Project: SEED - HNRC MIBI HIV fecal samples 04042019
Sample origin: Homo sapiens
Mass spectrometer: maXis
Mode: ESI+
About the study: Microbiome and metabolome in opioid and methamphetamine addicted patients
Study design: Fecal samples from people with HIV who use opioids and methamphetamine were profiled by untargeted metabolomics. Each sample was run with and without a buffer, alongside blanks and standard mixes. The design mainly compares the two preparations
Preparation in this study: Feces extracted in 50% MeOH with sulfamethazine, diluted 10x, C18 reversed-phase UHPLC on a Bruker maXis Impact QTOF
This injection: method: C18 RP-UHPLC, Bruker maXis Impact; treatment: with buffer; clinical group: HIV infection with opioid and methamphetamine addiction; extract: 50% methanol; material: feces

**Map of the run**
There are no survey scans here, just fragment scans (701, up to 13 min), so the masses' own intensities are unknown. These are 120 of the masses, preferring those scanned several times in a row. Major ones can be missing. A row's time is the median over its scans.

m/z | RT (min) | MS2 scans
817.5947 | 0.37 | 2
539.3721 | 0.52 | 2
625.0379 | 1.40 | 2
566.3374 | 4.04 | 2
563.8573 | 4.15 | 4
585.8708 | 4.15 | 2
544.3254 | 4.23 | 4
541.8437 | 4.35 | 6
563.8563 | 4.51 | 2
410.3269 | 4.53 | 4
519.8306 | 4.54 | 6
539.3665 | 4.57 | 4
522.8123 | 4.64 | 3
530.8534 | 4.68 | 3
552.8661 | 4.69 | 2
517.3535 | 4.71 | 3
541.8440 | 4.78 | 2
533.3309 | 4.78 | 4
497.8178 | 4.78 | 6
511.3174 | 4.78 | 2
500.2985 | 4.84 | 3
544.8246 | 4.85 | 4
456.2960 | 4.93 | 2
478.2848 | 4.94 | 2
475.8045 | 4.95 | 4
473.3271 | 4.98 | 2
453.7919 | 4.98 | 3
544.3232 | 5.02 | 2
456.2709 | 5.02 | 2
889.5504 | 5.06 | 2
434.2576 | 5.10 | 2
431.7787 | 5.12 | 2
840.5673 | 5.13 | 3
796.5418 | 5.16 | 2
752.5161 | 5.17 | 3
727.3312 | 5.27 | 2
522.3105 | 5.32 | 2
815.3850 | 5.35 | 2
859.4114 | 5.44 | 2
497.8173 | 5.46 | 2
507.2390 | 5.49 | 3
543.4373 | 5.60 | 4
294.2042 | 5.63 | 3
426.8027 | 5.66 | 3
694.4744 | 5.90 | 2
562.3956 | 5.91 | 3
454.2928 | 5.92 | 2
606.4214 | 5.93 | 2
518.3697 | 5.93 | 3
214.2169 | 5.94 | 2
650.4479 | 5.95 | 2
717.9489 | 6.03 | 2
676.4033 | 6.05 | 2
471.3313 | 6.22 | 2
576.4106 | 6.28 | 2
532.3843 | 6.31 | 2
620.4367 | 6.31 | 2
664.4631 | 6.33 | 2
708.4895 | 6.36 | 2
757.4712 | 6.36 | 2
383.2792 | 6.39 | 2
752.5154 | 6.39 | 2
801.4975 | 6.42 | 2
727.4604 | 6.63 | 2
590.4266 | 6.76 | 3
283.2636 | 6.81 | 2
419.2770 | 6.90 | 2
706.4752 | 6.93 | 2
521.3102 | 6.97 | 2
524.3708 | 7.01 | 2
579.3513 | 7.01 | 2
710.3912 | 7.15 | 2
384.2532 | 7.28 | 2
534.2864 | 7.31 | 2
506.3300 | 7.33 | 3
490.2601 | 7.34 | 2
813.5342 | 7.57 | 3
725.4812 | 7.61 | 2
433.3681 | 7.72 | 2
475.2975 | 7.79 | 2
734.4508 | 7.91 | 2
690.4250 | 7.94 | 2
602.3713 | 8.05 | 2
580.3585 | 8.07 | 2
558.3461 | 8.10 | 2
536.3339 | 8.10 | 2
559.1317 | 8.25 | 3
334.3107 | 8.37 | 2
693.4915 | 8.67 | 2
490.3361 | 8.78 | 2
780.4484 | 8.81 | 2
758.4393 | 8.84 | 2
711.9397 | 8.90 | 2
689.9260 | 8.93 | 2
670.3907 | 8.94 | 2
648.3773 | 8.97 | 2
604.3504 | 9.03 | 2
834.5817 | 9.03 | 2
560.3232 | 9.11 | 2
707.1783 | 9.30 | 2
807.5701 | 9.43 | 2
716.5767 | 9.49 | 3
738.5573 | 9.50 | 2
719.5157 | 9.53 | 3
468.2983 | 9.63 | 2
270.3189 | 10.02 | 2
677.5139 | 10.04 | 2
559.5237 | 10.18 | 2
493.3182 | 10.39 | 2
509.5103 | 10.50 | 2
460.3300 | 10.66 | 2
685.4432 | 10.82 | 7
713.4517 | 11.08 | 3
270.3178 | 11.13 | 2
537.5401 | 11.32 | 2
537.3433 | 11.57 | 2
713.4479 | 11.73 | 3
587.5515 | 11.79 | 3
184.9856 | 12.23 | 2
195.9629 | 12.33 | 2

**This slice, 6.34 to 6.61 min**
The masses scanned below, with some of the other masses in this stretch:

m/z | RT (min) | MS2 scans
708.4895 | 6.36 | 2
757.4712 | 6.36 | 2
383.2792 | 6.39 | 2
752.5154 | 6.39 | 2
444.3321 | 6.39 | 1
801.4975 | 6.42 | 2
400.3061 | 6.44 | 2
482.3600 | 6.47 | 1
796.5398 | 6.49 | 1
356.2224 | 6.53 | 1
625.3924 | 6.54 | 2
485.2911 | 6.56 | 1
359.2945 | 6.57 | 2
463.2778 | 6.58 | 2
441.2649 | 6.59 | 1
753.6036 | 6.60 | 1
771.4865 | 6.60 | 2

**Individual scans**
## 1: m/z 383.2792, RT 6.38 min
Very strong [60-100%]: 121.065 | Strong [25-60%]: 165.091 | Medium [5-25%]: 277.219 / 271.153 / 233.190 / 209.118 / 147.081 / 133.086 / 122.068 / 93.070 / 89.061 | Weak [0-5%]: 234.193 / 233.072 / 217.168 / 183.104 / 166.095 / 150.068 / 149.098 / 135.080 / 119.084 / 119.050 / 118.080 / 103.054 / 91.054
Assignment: Tentatively Triton X-45(n=4), CC(C)(C)CC(C)(C)c1ccc(OCCOCCOCCOCCO)cc1 (C22H38O5, [M+H]+). (p = 0.69).
Fragment ions:
  93.070: C7H9+
  119.050: C8H7O+
  121.065: C8H9O+
  147.081: C10H11O+
  165.091: C10H13O2+
  209.118: C12H17O3+
  233.190: C16H25O+
  271.153: C14H23O5+
  277.219: C18H29O2+
Chance of each structure for C22H38O5 [M+H]+:
  Triton X-45(n=4), CC(C)(C)CC(C)(C)c1ccc(OCCOCCOCCOCCO)cc1 69%
  not listed 31%

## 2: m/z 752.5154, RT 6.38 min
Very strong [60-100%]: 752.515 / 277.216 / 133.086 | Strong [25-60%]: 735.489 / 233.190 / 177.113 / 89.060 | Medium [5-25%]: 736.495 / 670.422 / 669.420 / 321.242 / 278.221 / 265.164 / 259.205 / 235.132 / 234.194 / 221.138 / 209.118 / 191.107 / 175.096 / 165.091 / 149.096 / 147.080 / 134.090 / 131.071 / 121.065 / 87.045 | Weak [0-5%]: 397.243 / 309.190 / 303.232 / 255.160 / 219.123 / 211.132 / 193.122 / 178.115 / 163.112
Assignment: Tentatively CC(C)(C)CC(C)(C)c1ccc(OCCOCCOCCOCCOCCOCCOCCOCCOCCOCCOCCOCCO)cc1 or a related isomer (C38H70O13, [M+NH4]+). (p = 0.52).
Fragment ions:
  87.045: C4H7O2+
  89.060: C4H9O2+
  121.065: C8H9O+
  131.071: C6H11O3+
  147.080: C10H11O+
  149.096: C10H13O+
  163.112: C11H15O+
  165.091: C10H13O2+
  175.096: C8H15O4+
  177.113: C8H17O4+
  191.107: C12H15O2+
  193.122: C12H17O2+
  209.118: C12H17O3+
  211.132: C12H19O3+
  219.123: C10H19O5+
  221.138: C10H21O5+
  233.190: C16H25O+
  235.132: C14H19O3+
  255.160: C14H23O4+
  259.205: C18H27O+
  265.164: C12H25O6+
  277.216: C18H29O2+
  303.232: C20H31O2+
  309.190: C14H29O7+
  321.242: C20H33O3+
  735.489: C38H71O13+ loss of NH3
  752.515: C38H74NO13+ precursor
Chance of each structure for C38H70O13 [M+NH4]+:
  CC(C)(C)CC(C)(C)c1ccc(OCCOCCOCCOCCOCCOCCOCCOCCOCCOCCOCCOCCO)cc1 30%
  CCCCCCCCc1ccc(OCCOCCOCCOCCOCCOCCOCCOCCOCCOCCOCCOCCO)cc1 12%
  not listed 58%

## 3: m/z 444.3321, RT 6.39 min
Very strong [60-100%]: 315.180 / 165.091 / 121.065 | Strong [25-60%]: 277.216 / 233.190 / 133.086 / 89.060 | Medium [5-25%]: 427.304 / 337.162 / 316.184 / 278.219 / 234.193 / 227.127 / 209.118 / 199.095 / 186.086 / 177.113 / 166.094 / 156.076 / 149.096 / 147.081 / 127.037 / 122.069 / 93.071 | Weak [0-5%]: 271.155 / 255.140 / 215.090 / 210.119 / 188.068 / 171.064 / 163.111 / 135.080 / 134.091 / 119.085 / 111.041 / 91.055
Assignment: Tentatively CC(C)(C)CC(C)(C)c1ccc(OCCOCCOCCOCCOCCO)cc1 (C24H42O6, [M+NH4]+). (p = 0.68). Class: Benzene and substituted derivatives.
Fragment ions:
  91.055: C7H7+
  93.071: C7H9+
  121.065: C8H9O+
  147.081: C10H11O+
  149.096: C10H13O+
  165.091: C10H13O2+
  209.118: C12H17O3+
  227.127: C12H19O4+
  233.190: C16H25O+
  315.180: C16H27O6+
  427.304: C24H43O6+ loss of NH3
Chance of each structure for C24H42O6 [M+NH4]+:
  CC(C)(C)CC(C)(C)c1ccc(OCCOCCOCCOCCOCCO)cc1 68%
  CCCCCC(C)(C)c1ccc(OCCOCCOCCOCCOCCO)cc1 4%
  not listed 28%

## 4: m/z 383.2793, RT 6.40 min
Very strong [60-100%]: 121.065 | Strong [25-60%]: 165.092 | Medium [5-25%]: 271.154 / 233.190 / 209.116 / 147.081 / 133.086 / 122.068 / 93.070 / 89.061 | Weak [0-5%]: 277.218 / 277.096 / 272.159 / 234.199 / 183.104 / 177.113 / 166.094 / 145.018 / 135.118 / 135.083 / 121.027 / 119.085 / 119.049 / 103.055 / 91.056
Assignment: Tentatively Triton X-45(n=4), CC(C)(C)CC(C)(C)c1ccc(OCCOCCOCCOCCO)cc1 (C22H38O5, [M+H]+). (p = 0.69).
Fragment ions:
  93.070: C7H9+
  119.085: C9H11+
  121.065: C8H9O+
  147.081: C10H11O+
  165.092: C10H13O2+
  209.116: C12H17O3+
  233.190: C16H25O+
  271.154: C14H23O5+
  277.218: C18H29O2+
Chance of each structure for C22H38O5 [M+H]+:
  Triton X-45(n=4), CC(C)(C)CC(C)(C)c1ccc(OCCOCCOCCOCCO)cc1 69%
  not listed 31%

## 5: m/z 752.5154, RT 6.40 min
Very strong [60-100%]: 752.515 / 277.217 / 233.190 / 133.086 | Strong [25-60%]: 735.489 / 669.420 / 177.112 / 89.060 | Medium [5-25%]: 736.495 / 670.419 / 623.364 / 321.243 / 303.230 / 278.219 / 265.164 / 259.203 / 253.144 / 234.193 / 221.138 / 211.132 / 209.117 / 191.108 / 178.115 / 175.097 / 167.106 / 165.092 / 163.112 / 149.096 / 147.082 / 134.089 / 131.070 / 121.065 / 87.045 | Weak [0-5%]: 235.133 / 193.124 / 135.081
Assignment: Tentatively CC(C)(C)CC(C)(C)c1ccc(OCCOCCOCCOCCOCCOCCOCCOCCOCCOCCOCCOCCO)cc1 or a related isomer (C38H70O13, [M+NH4]+). (p = 0.52).
Fragment ions:
  87.045: C4H7O2+
  89.060: C4H9O2+
  121.065: C8H9O+
  131.070: C6H11O3+
  135.081: C9H11O+
  147.082: C10H11O+
  149.096: C10H13O+
  163.112: C11H15O+
  165.092: C10H13O2+
  167.106: C10H15O2+
  175.097: C8H15O4+
  177.112: C8H17O4+
  191.108: C12H15O2+
  193.124: C12H17O2+
  209.117: C12H17O3+
  211.132: C12H19O3+
  221.138: C10H21O5+
  233.190: C16H25O+
  235.133: C14H19O3+
  253.144: C14H21O4+
  265.164: C12H25O6+
  277.217: C18H29O2+
  303.230: C20H31O2+
  321.243: C20H33O3+
  623.364: C30H55O13+
  735.489: C38H71O13+ loss of NH3
  752.515: C38H74NO13+ precursor
Chance of each structure for C38H70O13 [M+NH4]+:
  CC(C)(C)CC(C)(C)c1ccc(OCCOCCOCCOCCOCCOCCOCCOCCOCCOCCOCCOCCO)cc1 30%
  CCCCCCCCc1ccc(OCCOCCOCCOCCOCCOCCOCCOCCOCCOCCOCCOCCO)cc1 12%
  not listed 58%

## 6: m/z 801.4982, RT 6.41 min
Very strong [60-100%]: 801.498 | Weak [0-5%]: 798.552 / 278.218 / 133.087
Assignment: The ion is C40H74NaO14+. Another ion of the same compound would help confirm this.

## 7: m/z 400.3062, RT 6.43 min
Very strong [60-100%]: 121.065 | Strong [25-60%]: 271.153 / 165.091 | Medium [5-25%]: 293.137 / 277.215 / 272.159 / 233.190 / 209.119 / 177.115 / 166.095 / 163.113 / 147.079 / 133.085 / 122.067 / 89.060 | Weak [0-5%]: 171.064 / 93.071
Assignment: Elutes with scan 1, and the two masses fit one molecule, C22H38O5, as [M+H]+ there and [M+NH4]+ here. That would make the ion C22H42NO5+.
Fragment ions:
  93.071: C7H9+
  121.065: C8H9O+
  163.113: C11H15O+
  165.091: C10H13O2+
  209.119: C12H17O3+
  271.153: C14H23O5+
Chance of each structure for C22H38O5 [M+NH4]+:
  Triton X-45(n=4), CC(C)(C)CC(C)(C)c1ccc(OCCOCCOCCOCCO)cc1 24%
  not listed 76%

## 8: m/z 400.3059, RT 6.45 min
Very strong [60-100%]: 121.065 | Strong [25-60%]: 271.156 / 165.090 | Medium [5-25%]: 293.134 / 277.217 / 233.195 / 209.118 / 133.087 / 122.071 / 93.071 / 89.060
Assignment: Elutes with scan 1, and together they fit one molecule, C22H38O5, as [M+H]+ there and [M+NH4]+ here. The ion is then C22H42NO5+.
Fragment ions:
  93.071: C7H9+
  121.065: C8H9O+
  165.090: C10H13O2+
  209.118: C12H17O3+
  271.156: C14H23O5+
Chance of each structure for C22H38O5 [M+NH4]+:
  Triton X-45(n=4), CC(C)(C)CC(C)(C)c1ccc(OCCOCCOCCOCCO)cc1 24%
  not listed 76%

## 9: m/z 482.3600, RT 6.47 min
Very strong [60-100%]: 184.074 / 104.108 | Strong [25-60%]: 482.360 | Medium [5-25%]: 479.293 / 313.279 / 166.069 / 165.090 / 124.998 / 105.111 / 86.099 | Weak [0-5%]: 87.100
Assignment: Probably LPC O-16:0, C24H52NO6P, as [M+H]+. (p = 0.72).
Fragment ions:
  104.108: C5H14NO+
  165.090: C10H13O2+
  184.074: C5H15NO4P+
  482.360: C24H53NO6P+ precursor

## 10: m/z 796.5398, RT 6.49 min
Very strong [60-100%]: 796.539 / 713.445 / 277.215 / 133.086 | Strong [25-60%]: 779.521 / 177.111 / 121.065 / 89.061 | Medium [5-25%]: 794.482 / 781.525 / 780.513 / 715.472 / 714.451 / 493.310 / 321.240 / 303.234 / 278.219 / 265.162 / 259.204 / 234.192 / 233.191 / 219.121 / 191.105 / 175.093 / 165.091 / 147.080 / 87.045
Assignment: Tentatively Triton X-100.13, CC(C)(C)CC(C)(C)c1ccc(OCCOCCOCCOCCOCCOCCOCCOCCOCCOCCOCCOCCOCCO)cc1 or a related isomer (C40H74O14, [M+NH4]+). (p = 0.52).
Fragment ions:
  87.045: C4H7O2+
  89.061: C4H9O2+
  121.065: C8H9O+
  147.080: C10H11O+
  165.091: C10H13O2+
  177.111: C8H17O4+
  233.191: C16H25O+
  259.204: C18H27O+
  277.215: C18H29O2+
  303.234: C20H31O2+
  779.521: C40H75O14+ loss of NH3
  780.513: C39H74NO14+ loss of CH4
  796.539: C40H78NO14+ precursor
Chance of each structure for C40H74O14 [M+NH4]+:
  Triton X-100.13, CC(C)(C)CC(C)(C)c1ccc(OCCOCCOCCOCCOCCOCCOCCOCCOCCOCCOCCOCCOCCO)cc1 32%
  CCCCCCCCc1ccc(OCCOCCOCCOCCOCCOCCOCCOCCOCCOCCOCCOCCOCCO)cc1 11%
  not listed 57%

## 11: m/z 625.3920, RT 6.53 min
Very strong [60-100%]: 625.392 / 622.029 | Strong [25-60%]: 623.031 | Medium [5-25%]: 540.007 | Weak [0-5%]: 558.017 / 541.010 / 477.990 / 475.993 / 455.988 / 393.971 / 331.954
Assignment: The ion is C32H58NaO10+. Another ion of the same compound would help confirm this. Some main peaks are unassigned, so the spectrum may be mixed.

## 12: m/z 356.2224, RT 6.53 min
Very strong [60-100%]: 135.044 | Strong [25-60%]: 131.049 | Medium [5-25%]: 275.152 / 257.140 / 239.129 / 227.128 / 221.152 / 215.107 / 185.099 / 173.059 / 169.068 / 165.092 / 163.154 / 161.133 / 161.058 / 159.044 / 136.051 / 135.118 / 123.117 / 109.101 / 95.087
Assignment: The ion is C22H30NO3+. (p = 1.00).
Fragment ions:
  109.101: C8H13+
  123.117: C9H15+
  131.049: C9H7O+
  135.044: C8H7O2+
  135.118: C10H15+
  159.044: C10H7O2+
  161.133: C12H17+
  165.092: C10H13O2+
  173.059: C11H9O2+
  215.107: C14H15O2+
  221.152: C14H21O2+

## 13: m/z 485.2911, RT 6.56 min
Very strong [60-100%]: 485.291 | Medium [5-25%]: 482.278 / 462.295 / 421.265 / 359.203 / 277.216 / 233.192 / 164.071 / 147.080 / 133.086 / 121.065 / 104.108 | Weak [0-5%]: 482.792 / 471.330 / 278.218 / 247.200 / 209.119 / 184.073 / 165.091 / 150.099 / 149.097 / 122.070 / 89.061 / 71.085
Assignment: Fragments with one fitting formula: 104.108 C5H14NO+, 89.061 C4H9O2+, 71.085 C5H11+. Formula: undetermined. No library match.

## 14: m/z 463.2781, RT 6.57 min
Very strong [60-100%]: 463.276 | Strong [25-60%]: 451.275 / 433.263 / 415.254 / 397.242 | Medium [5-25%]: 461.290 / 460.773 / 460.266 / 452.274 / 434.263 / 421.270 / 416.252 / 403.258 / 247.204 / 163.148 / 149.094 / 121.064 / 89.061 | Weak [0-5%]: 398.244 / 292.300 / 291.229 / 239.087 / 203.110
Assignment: Losses from the precursor: C2H2O to 421.270, C2H4O2 to 403.258. Fragments with one fitting formula: 89.061 C4H9O2+. Formula: undetermined. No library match.

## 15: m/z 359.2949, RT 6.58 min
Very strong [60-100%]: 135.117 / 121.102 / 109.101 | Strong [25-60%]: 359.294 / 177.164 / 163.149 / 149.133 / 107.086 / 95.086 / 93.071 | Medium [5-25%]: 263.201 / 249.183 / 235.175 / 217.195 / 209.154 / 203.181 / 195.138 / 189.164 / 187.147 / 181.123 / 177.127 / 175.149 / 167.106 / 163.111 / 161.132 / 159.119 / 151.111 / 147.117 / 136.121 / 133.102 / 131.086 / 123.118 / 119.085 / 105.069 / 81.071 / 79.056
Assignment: The ion is C24H39O2+. (p = 1.00).
Fragment ions:
  81.071: C6H9+
  93.071: C7H9+
  95.086: C7H11+
  105.069: C8H9+
  107.086: C8H11+
  109.101: C8H13+
  119.085: C9H11+
  121.102: C9H13+
  123.118: C9H15+
  131.086: C10H11+
  135.117: C10H15+
  147.117: C11H15+
  149.133: C11H17+
  161.132: C12H17+
  163.111: C11H15O+
  163.149: C12H19+
  167.106: C10H15O2+
  175.149: C13H19+
  177.127: C12H17O+
  177.164: C13H21+
  181.123: C11H17O2+
  189.164: C14H21+
  195.138: C12H19O2+
  203.181: C15H23+
  209.154: C13H21O2+
  217.195: C16H25+
  249.183: C16H25O2+
  263.201: C17H27O2+ loss of C7H12
  359.294: C24H39O2+ precursor

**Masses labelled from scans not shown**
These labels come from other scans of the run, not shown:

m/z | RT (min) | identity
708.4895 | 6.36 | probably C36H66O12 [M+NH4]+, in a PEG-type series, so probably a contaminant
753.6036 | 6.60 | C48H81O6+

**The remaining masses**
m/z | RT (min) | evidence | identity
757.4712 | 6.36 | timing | probably [M+Na]+ of the molecule that gives 752.5154 (C38H70O13), usually a lab contaminant
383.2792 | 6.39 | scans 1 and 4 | tentatively Triton X-45(n=4), C22H38O5 [M+H]+, usually a lab contaminant
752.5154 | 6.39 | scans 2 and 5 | tentatively CC(C)(C)CC(C)(C)c1ccc(OCCOCCOCCOCCOCCOCCOCCOCCOCCOCCOCCOCCO)cc1 or an isomer, C38H70O13 [M+NH4]+, usually a lab contaminant
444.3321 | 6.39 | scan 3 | tentatively CC(C)(C)CC(C)(C)c1ccc(OCCOCCOCCOCCOCCO)cc1, C24H42O6 [M+NH4]+, usually a lab contaminant
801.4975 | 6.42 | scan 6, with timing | probably [M+Na]+ of the molecule that gives 796.5398 (tentatively Triton X-100.13 or an isomer), usually a lab contaminant
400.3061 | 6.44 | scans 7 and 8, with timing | probably [M+NH4]+ of the molecule that gives 383.2792 (tentatively Triton X-45(n=4)), usually a lab contaminant
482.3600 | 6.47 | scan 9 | likely LPC O-16:0, C24H52NO6P [M+H]+
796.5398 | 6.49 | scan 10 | tentatively Triton X-100.13 or an isomer, C40H74O14 [M+NH4]+, usually a lab contaminant
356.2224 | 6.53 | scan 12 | C22H30NO3+
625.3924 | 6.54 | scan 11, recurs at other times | probably C32H58NaO10+ (the spectrum may be mixed) (perhaps background, or a peak's tail)
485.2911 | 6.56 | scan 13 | unlabelled
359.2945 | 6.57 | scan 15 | C24H39O2+
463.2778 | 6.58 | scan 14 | unlabelled
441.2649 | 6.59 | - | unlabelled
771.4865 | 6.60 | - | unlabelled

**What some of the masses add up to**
- At 6.39 min, 2 masses probably come from one molecule, tentatively Triton X-45(n=4) (C22H38O5), usually a lab contaminant: 383.2792 [M+H]+ and 400.3061 [M+NH4]+.
- At 6.39 min, 2 masses probably come from one molecule, tentatively CC(C)(C)CC(C)(C)c1ccc(OCCOCCOCCOCCOCCOCCOCCOCCOCCOCCOCCOCCO)cc1 or an isomer (C38H70O13), usually a lab contaminant: 752.5154 [M+NH4]+ and 757.4712 [M+Na]+.
- At 6.49 min, 2 masses probably come from one molecule, tentatively Triton X-100.13 or an isomer (C40H74O14), usually a lab contaminant: 796.5398 [M+NH4]+ and 801.4975 [M+Na]+.